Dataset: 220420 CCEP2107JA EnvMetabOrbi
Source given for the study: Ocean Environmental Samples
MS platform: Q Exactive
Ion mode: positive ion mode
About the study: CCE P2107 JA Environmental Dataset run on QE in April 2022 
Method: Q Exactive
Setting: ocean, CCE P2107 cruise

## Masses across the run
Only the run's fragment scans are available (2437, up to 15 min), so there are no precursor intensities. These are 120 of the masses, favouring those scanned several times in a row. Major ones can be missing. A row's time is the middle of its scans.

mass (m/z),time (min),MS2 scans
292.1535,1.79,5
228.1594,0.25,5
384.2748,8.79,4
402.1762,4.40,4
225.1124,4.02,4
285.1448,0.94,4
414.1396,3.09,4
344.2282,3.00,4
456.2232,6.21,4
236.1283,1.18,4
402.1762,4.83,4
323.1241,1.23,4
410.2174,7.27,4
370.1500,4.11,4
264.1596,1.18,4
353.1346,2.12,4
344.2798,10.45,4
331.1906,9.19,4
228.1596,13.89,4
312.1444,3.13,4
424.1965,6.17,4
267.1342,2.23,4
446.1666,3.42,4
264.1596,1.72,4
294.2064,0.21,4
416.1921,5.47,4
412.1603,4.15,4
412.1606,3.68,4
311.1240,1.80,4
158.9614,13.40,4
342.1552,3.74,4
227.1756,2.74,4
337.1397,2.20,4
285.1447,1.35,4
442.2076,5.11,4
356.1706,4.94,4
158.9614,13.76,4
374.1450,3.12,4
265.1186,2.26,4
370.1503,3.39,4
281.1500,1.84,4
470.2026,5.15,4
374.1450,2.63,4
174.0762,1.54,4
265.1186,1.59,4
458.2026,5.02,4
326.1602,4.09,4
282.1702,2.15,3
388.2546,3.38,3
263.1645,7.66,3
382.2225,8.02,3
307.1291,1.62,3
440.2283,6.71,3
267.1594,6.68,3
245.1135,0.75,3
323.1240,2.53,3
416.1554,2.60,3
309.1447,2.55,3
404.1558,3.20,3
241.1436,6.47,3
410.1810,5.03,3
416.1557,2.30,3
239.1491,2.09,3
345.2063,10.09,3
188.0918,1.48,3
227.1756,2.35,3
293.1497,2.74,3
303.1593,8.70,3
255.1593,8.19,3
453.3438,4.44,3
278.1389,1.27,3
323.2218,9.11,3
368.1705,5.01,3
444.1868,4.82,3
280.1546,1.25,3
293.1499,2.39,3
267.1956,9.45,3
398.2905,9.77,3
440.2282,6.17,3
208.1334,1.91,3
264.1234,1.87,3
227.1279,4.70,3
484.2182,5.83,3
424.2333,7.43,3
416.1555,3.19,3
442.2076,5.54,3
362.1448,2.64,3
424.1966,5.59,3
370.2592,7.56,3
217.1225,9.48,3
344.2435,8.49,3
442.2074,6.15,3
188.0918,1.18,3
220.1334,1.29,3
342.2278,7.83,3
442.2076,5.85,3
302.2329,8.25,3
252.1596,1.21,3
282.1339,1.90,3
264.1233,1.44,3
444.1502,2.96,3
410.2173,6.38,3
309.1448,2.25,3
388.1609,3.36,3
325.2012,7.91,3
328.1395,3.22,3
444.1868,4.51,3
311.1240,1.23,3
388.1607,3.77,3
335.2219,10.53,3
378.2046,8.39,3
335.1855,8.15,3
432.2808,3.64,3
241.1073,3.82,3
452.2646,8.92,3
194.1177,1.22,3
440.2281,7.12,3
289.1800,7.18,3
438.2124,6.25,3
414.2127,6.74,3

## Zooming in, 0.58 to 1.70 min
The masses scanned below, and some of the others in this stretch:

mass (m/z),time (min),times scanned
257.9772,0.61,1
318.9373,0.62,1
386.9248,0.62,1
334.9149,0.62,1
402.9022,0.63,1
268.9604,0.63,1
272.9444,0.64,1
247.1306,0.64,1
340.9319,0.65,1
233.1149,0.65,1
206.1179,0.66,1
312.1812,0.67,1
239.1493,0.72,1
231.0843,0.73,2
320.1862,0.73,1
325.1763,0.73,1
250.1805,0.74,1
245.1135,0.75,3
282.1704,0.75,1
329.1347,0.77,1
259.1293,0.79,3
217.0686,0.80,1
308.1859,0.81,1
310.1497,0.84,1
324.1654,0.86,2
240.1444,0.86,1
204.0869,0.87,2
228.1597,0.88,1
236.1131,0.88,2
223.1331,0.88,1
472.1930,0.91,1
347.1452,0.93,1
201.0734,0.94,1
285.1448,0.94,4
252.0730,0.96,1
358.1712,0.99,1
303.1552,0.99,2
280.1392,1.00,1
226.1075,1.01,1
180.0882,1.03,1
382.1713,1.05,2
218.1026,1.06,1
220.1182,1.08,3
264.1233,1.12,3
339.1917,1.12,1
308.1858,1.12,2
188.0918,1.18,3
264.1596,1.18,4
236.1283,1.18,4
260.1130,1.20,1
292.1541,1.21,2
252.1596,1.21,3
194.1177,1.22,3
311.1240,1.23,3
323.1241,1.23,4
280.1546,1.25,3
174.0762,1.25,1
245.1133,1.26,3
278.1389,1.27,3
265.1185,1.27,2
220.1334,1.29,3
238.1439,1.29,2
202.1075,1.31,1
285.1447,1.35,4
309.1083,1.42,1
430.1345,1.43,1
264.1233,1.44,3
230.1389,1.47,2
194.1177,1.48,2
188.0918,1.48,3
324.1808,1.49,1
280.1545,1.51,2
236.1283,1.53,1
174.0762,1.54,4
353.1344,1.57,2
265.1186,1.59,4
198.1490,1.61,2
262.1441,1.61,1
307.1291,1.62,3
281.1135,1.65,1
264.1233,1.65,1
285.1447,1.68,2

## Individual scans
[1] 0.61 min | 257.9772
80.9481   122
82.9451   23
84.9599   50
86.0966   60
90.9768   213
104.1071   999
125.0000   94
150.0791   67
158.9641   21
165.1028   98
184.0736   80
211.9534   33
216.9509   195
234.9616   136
Likely inorganic or metal-containing ion. A better scan would help confirm this.

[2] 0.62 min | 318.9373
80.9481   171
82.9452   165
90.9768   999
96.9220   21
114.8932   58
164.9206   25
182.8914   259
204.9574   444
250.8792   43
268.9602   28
Likely inorganic or metal-containing ion.

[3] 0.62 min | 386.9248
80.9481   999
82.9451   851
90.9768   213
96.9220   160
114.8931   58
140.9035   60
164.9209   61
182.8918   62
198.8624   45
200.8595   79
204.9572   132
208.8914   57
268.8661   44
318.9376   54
Likely inorganic or metal-containing ion.

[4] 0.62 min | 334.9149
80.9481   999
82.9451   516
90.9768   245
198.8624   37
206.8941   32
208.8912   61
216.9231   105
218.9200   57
Likely inorganic or metal-containing ion.

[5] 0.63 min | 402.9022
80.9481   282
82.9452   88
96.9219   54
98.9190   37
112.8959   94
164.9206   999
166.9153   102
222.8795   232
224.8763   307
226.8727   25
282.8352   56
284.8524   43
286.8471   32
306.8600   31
Likely inorganic or metal-containing ion.

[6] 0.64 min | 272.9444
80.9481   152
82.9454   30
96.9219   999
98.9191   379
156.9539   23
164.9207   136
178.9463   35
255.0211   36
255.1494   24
Likely inorganic or metal-containing ion.

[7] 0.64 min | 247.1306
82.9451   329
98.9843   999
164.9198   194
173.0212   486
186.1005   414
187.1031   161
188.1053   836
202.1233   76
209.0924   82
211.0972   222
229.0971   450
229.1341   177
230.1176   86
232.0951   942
The ion is C13H20NaO3+. This ion alone may not settle the call.

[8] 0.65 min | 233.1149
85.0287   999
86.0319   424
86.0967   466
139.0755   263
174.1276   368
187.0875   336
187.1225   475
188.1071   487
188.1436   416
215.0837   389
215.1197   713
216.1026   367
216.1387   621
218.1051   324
By mass alone: 139.0755 C8H11O2+, 86.0967 C5H12N+, 85.0287 C4H5O2+. Commonly read as 86.0967 (leucine or isoleucine immonium), though other structures fit. No confident formula. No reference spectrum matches.

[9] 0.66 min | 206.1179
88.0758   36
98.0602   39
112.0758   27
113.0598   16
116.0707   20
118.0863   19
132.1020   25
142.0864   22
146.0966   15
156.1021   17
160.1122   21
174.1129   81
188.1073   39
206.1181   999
Ion formula probably C12H16NO2+.
Peak assignments:
- 206.1181 = C12H16NO2+ precursor
- 188.1073 = C12H14NO+ loss of H2O
- 160.1122 = C11H14N+ loss of CH2O2
- 156.1021 = C8H14NO2+ loss of C4H2
- 146.0966 = C10H12N+ loss of C2H4O2
- 142.0864 = C7H12NO2+ loss of C5H4
- 118.0863 = C5H12NO2+ loss of C7H4
- 116.0707 = C5H10NO2+ loss of C7H6
- 113.0598 = C6H9O2+ loss of C6H7N
- 112.0758 = C6H10NO+ loss of C6H6O
- 98.0602 = C5H8NO+ loss of C7H8O
- 88.0758 = C4H10NO+ loss of C8H6O

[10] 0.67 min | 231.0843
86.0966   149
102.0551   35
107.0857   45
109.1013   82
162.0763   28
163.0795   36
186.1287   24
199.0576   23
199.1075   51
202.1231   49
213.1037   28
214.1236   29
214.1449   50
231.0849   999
Losses from the precursor: CH4O to 199.0576. By mass alone: 162.0763 C6H12NO4+, 107.0857 C8H11+, 102.0551 C4H8NO2+. No confident formula. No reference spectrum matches.

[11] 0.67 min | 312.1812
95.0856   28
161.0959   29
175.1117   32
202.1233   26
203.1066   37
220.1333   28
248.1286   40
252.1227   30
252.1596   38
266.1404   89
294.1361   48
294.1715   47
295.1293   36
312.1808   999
The ion is C16H26NO5+.
Peak assignments:
- 312.1808 = C16H26NO5+ precursor
- 252.1596 = C14H22NO3+ loss of C2H4O2
- 252.1227 = C13H18NO4+ loss of C3H8O
- 248.1286 = C14H18NO3+
- 220.1333 = C13H18NO2+ loss of C3H8O3
- 203.1066 = C13H15O2+
- 202.1233 = C13H16NO+
- 175.1117 = C12H15O+ loss of C4H11NO4
- 161.0959 = C11H13O+ loss of C5H13NO4
- 95.0856 = C7H11+

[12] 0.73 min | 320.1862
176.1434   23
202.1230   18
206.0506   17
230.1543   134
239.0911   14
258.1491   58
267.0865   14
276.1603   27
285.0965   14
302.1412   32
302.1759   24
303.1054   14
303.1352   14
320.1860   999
Ion formula probably C18H26NO4+.
Peak assignments:
- 320.1860 = C18H26NO4+ precursor
- 302.1759 = C18H24NO3+ loss of H2O
- 276.1603 = C16H22NO3+ loss of C2H4O
- 258.1491 = C16H20NO2+ loss of C2H6O2
- 230.1543 = C15H20NO+ loss of C3H6O3
- 202.1230 = C13H16NO+ loss of C5H10O3
- 176.1434 = C12H18N+ loss of C6H8O4

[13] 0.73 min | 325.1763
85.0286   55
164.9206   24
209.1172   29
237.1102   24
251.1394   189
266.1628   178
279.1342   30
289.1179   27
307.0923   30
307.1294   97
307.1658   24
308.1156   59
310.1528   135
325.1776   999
Ion formula probably C16H25N2O5+.
Peak assignments:
- 325.1776 = C16H25N2O5+ precursor
- 310.1528 = C15H22N2O5+•
- 307.1658 = C16H23N2O4+ loss of H2O
- 279.1342 = C14H19N2O4+ loss of C2H6O
- 266.1628 = C14H22N2O3+•
- 251.1394 = C13H19N2O3+ loss of C3H6O2
- 209.1172 = C12H17O3+ loss of C4H8N2O2
- 85.0286 = C4H5O2+

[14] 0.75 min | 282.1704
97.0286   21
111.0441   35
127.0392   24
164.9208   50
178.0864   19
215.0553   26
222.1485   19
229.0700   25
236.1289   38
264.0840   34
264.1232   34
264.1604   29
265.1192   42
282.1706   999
The ion is C15H24NO4+. A better scan would help confirm this.
Peak assignments:
- 282.1706 = C15H24NO4+ precursor
- 264.1604 = C15H22NO3+ loss of H2O
- 236.1289 = C13H18NO3+ loss of C2H6O
- 222.1485 = C13H20NO2+ loss of C2H4O2
- 178.0864 = C10H12NO2+ loss of C5H12O2
- 127.0392 = C6H7O3+ loss of C9H17NO
- 111.0441 = C6H7O2+ loss of C9H17NO2
- 97.0286 = C5H5O2+ loss of C10H19NO2

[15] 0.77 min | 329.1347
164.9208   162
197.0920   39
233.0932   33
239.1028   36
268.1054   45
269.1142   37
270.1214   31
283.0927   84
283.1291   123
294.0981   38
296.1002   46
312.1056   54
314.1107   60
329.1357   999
The ion is C14H21N2O7+.
Peak assignments:
- 329.1357 = C14H21N2O7+ precursor
- 314.1107 = C13H18N2O7+•
- 296.1002 = C13H16N2O6+•
- 294.0981 = C14H16NO6+ loss of H2O + NH3
- 283.1291 = C13H19N2O5+ loss of CH2O2
- 283.0927 = C12H15N2O6+ loss of C2H6O
- 270.1214 = C12H18N2O5+•
- 269.1142 = C12H17N2O5+ loss of C2H4O2
- 268.1054 = C12H16N2O5+•
- 239.1028 = C11H15N2O4+ loss of C3H6O3
- 233.0932 = C12H13N2O3+
- 197.0920 = C9H13N2O3+ loss of C5H8O4

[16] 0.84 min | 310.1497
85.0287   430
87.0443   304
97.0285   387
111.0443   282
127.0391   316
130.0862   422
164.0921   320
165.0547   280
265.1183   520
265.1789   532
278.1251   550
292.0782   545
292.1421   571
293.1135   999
C12H24NO8+; most likely C12H23NO8 as [M+H]+. No structure assigned.
Peak assignments:
- 165.0547 = C9H9O3+
- 164.0921 = C6H14NO4+ loss of C6H10O4
- 130.0862 = C6H12NO2+ loss of C6H12O6
- 127.0391 = C6H7O3+
- 111.0443 = C6H7O2+
- 97.0285 = C5H5O2+
- 87.0443 = C4H7O2+
- 85.0287 = C4H5O2+

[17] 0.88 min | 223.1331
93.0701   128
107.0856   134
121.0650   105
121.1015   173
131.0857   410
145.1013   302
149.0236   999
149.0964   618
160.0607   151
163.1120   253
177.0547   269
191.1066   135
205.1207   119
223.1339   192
The ion is C13H19O3+.
Peak assignments:
- 223.1339 = C13H19O3+ precursor
- 191.1066 = C12H15O2+ loss of CH4O
- 163.1120 = C11H15O+ loss of C2H4O2
- 149.0964 = C10H13O+ loss of C3H6O2
- 131.0857 = C10H11+ loss of C3H8O3
- 121.0650 = C8H9O+ loss of C5H10O2
- 107.0856 = C8H11+ loss of C5H8O3
- 93.0701 = C7H9+ loss of C6H10O3

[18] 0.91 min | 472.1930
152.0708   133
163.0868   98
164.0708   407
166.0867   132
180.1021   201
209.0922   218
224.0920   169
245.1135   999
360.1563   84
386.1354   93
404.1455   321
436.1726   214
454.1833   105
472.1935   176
Losses from the precursor: H2O to 454.1833, 2 H2O to 436.1726. Candidate ion formulas, none certain: C20H30N3O10+, score 0.82. The first would be C20H29N3O10 as [M+H]+. Under C20H30N3O10+: fragments: 454.1833 C20H28N3O9+, 436.1726 C20H26N3O8+, 404.1455 C19H22N3O7+, 386.1354 C19H20N3O6+, 360.1563 C18H22N3O5+, 245.1135 C10H17N2O5+, 224.0920 C11H14NO4+, 209.0922 C10H13N2O3+, 180.1021 C10H14NO2+, 166.0867 C9H12NO2+, 164.0708 C9H10NO2+, 163.0868 C9H11N2O+, 152.0708 C8H10NO2+. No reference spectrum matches.

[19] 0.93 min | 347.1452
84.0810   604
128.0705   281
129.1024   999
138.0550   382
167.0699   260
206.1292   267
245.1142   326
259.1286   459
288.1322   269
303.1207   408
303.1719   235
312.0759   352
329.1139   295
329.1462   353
C14H23N2O8+; most likely C14H22N2O8 as [M+H]+. No structure assigned. A better scan would help confirm this.
Possible structures for C14H22N2O8 [M+H]+ (probability):
- Porphyra-334, COC1=C(NC(C(=O)O)C(C)O)CC(O)(CO)CC1=NCC(=O)O (0.23)
- other (0.77)
Peak assignments:
- 288.1322 = C12H20N2O6+•
- 259.1286 = C11H19N2O5+ loss of C3H4O3
- 245.1142 = C10H17N2O5+ loss of C4H6O3
- 167.0699 = C9H11O3+ loss of C5H12N2O5
- 138.0550 = C7H8NO2+
- 129.1024 = C6H13N2O+
- 128.0705 = C6H10NO2+
- 84.0810 = C5H10N+

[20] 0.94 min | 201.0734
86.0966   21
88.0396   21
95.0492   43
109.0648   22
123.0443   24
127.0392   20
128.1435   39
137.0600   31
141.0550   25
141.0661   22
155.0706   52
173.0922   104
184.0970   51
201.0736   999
By mass alone: 141.0661 C6H9N2O2+, 127.0392 C6H7O3+. No confident formula. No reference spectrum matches.

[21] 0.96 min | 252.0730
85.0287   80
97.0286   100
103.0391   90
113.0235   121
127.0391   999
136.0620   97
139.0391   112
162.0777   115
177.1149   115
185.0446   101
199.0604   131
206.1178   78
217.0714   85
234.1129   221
[M+H]+ of C9H9N5O4; best candidate, uncertain: 2-(9H-purin-6-ylamino)butanedioic acid, O=C(O)CC(Nc1ncnc2[nH]cnc12)C(=O)O.
Possible structures for C9H9N5O4 [M+H]+ (probability):
- 2-(9H-purin-6-ylamino)butanedioic acid, O=C(O)CC(Nc1ncnc2[nH]cnc12)C(=O)O (0.52)
- other (0.48)
Peak assignments:
- 162.0777 = C7H8N5+ loss of C2H2O4
- 136.0620 = C5H6N5+ loss of C4H4O4
- 127.0391 = C6H7O3+ loss of C3H3N5O
- 113.0235 = C5H5O3+ loss of C4H5N5O
- 103.0391 = C4H7O3+ loss of C5H3N5O
- 97.0286 = C5H5O2+ loss of C4H5N5O2
- 85.0287 = C4H5O2+ loss of C5H5N5O2

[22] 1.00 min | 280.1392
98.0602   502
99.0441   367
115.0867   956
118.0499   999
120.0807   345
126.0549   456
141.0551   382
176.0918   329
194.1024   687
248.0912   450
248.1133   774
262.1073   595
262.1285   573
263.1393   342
C11H22NO7+; most likely C11H21NO7 as [M+H]+. No structure assigned.
Peak assignments:
- 262.1285 = C11H20NO6+ loss of H2O
- 248.1133 = C10H18NO6+ loss of CH4O
- 194.1024 = C7H16NO5+ loss of C4H6O2
- 176.0918 = C7H14NO4+ loss of C4H8O3
- 141.0551 = C7H9O3+
- 126.0549 = C6H8NO2+
- 120.0807 = C8H10N+
- 118.0499 = C4H8NO3+ loss of C7H14O4
- 99.0441 = C5H7O2+ loss of C6H15NO5
- 98.0602 = C5H8NO+ loss of C6H14O6

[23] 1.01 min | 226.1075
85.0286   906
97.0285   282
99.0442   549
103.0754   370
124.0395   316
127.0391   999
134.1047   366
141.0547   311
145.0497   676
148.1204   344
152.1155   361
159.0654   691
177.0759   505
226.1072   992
Candidate ion formulas, none certain: C11H16NO4+, score 0.85. The first would be C11H15NO4 as [M+H]+. Under C11H16NO4+: assigned ions: 159.0654 C7H11O4+, 145.0497 C6H9O4+, 141.0547 C7H9O3+, 127.0391 C6H7O3+, 124.0395 C6H6NO2+, 103.0754 C5H11O2+, 99.0442 C5H7O2+, 97.0285 C5H5O2+, 85.0286 C4H5O2+. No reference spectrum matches.

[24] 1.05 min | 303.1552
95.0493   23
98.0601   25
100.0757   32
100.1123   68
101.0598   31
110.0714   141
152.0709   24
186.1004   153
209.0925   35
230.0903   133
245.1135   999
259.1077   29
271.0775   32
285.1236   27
Ion formula probably C13H23N2O6+.
Possible structures for C13H22N2O6 [M+H]+ (probability):
- Palythinol, COC1=C(NCC(=O)O)CC(O)(CO)CC1=NC(C)CO (0.45)
- other (0.55)
Peak assignments:
- 245.1135 = C10H17N2O5+ loss of C3H6O
- 230.0903 = C9H14N2O5+•
- 100.1123 = C6H14N+

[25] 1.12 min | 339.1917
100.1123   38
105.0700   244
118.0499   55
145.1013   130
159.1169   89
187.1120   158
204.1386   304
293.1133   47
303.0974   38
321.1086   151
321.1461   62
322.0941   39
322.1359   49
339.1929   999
Candidate ion formulas, none certain: C17H27N2O5+, score 0.84. The first would be C17H26N2O5 as [M+H]+. Under C17H27N2O5+: fragment formulas: 204.1386 C13H18NO+, 187.1120 C13H15O+, 159.1169 C12H15+, 118.0499 C4H8NO3+, 105.0700 C8H9+, 100.1123 C6H14N+. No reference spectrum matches.

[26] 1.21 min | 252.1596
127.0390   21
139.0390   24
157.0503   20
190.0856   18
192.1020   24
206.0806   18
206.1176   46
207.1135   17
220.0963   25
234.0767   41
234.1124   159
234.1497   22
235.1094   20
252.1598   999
Ion formula probably C14H22NO3+.

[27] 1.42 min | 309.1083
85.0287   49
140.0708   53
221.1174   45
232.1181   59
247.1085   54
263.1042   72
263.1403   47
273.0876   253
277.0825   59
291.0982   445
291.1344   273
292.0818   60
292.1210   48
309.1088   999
C14H17N2O6+; most likely C14H16N2O6 as [M+H]+. No structure assigned.
Peak assignments:
- 309.1088 = C14H17N2O6+ precursor
- 292.0818 = C14H14NO6+ loss of NH3
- 291.0982 = C14H15N2O5+ loss of H2O
- 277.0825 = C13H13N2O5+ loss of CH4O
- 273.0876 = C14H13N2O4+ loss of 2 H2O
- 247.1085 = C13H15N2O3+ loss of CH2O3
- 221.1174 = C13H17O3+ loss of CN2O3
- 140.0708 = C7H10NO2+ loss of C7H7NO4
- 85.0287 = C4H5O2+

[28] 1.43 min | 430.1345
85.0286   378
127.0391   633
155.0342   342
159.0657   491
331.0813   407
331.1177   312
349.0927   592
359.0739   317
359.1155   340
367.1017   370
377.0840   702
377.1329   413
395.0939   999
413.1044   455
The ion is C18H24NO11+.
Peak assignments:
- 377.1329 = C15H23NO10+•
- 349.0927 = C17H17O8+
- 331.0813 = C17H15O7+
- 159.0657 = C7H11O4+
- 155.0342 = C7H7O4+
- 127.0391 = C6H7O3+
- 85.0286 = C4H5O2+

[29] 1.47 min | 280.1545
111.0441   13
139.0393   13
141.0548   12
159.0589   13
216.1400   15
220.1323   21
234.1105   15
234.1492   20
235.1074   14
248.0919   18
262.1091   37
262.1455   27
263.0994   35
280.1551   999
The ion is C15H22NO4+.
Peak assignments:
- 280.1551 = C15H22NO4+ precursor
- 234.1492 = C14H20NO2+ loss of CH2O2
- 141.0548 = C7H9O3+ loss of C8H13NO
- 139.0393 = C7H7O3+ loss of C8H15NO
- 111.0441 = C6H7O2+ loss of C9H15NO2

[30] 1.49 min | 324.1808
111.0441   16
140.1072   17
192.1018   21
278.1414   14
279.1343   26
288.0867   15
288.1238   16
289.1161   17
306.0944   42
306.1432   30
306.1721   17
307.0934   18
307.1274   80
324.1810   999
The ion is C17H26NO5+. This ion alone may not settle the call.

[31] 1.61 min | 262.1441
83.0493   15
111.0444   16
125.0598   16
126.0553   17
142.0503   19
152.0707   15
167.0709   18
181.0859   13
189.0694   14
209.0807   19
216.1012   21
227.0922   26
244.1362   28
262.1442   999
Ion formula probably C15H20NO3+.
Peak assignments:
- 262.1442 = C15H20NO3+ precursor
- 216.1012 = C13H14NO2+ loss of C2H6O
- 181.0859 = C10H13O3+ loss of C5H7N
- 167.0709 = C9H11O3+ loss of C6H9N
- 152.0707 = C8H10NO2+ loss of C7H10O
- 142.0503 = C6H8NO3+ loss of C9H12
- 126.0553 = C6H8NO2+ loss of C9H12O
- 125.0598 = C7H9O2+ loss of C8H11NO
- 111.0444 = C6H7O2+ loss of C9H13NO
- 83.0493 = C5H7O+ loss of C10H13NO2

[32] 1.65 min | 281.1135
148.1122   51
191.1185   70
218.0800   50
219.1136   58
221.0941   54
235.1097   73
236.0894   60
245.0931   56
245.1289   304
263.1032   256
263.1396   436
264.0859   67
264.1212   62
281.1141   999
Ion formula probably C13H17N2O5+. This spectrum alone may not be enough to confirm it.

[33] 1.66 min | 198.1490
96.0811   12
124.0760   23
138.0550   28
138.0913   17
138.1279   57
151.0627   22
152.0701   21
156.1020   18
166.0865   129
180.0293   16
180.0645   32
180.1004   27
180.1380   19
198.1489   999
The ion is C11H20NO2+.

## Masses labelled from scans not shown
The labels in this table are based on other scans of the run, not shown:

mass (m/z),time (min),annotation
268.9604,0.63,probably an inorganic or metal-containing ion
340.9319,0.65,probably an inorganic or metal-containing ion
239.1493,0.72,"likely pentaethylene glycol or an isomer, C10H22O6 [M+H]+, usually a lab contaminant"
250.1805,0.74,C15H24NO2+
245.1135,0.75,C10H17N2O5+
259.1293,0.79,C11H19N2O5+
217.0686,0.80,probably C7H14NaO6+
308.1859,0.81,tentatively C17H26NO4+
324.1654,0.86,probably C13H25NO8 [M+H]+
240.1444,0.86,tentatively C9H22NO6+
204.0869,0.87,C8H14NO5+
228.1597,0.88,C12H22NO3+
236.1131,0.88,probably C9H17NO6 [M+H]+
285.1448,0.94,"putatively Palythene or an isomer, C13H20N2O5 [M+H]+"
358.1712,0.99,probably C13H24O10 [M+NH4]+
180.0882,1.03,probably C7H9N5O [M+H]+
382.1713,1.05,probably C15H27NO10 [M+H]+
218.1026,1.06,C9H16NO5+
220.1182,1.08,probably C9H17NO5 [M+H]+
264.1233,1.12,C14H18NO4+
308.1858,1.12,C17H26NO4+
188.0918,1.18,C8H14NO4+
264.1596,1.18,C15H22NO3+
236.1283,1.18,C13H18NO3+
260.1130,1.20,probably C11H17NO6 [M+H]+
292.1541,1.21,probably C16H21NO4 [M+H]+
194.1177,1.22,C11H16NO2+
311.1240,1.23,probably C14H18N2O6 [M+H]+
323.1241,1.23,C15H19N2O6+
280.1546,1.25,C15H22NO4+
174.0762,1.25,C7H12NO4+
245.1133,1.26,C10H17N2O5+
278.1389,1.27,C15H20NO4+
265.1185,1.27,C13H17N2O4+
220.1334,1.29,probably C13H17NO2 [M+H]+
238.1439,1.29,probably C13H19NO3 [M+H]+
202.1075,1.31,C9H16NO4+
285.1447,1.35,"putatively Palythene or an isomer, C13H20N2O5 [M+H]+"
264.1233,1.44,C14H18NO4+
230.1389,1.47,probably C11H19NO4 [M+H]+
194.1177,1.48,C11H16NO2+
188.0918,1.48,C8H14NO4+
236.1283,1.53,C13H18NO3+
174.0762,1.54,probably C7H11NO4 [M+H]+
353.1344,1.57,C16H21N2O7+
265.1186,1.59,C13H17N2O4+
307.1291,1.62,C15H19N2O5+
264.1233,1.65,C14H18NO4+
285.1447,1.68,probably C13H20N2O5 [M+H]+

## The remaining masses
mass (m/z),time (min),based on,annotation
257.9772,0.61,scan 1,probably an inorganic or metal-containing ion
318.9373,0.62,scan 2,probably an inorganic or metal-containing ion
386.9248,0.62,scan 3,probably an inorganic or metal-containing ion
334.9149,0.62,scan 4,probably an inorganic or metal-containing ion
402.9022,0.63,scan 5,probably an inorganic or metal-containing ion
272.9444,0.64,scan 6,probably an inorganic or metal-containing ion
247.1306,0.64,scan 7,probably C13H20NaO3+
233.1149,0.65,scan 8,no label
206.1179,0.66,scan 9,tentatively C12H16NO2+
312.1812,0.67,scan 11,C16H26NO5+
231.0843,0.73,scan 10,no label
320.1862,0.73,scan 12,tentatively C18H26NO4+
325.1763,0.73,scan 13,tentatively C16H25N2O5+
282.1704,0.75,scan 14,probably C15H24NO4+
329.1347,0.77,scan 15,C14H21N2O7+
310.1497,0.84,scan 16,probably C12H23NO8 [M+H]+
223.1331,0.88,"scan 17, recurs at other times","C13H19O3+ (perhaps background, or a peak's tail)"
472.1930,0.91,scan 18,no label
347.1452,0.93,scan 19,probably C14H22N2O8 [M+H]+
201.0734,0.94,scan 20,no label
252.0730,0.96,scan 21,"tentatively 2-(9H-purin-6-ylamino)butanedioic acid, C9H9N5O4 [M+H]+"
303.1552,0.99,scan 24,tentatively C13H23N2O6+
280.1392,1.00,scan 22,probably C11H21NO7 [M+H]+
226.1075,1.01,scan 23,no label
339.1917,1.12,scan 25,no label
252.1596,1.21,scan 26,tentatively C14H22NO3+
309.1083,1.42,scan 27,probably C14H16N2O6 [M+H]+
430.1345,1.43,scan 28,C18H24NO11+
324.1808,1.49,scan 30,probably C17H26NO5+
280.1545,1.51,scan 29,C15H22NO4+
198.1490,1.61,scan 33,probably C11H20NO2+
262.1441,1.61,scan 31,tentatively C15H20NO3+
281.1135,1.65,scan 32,tentatively C13H17N2O5+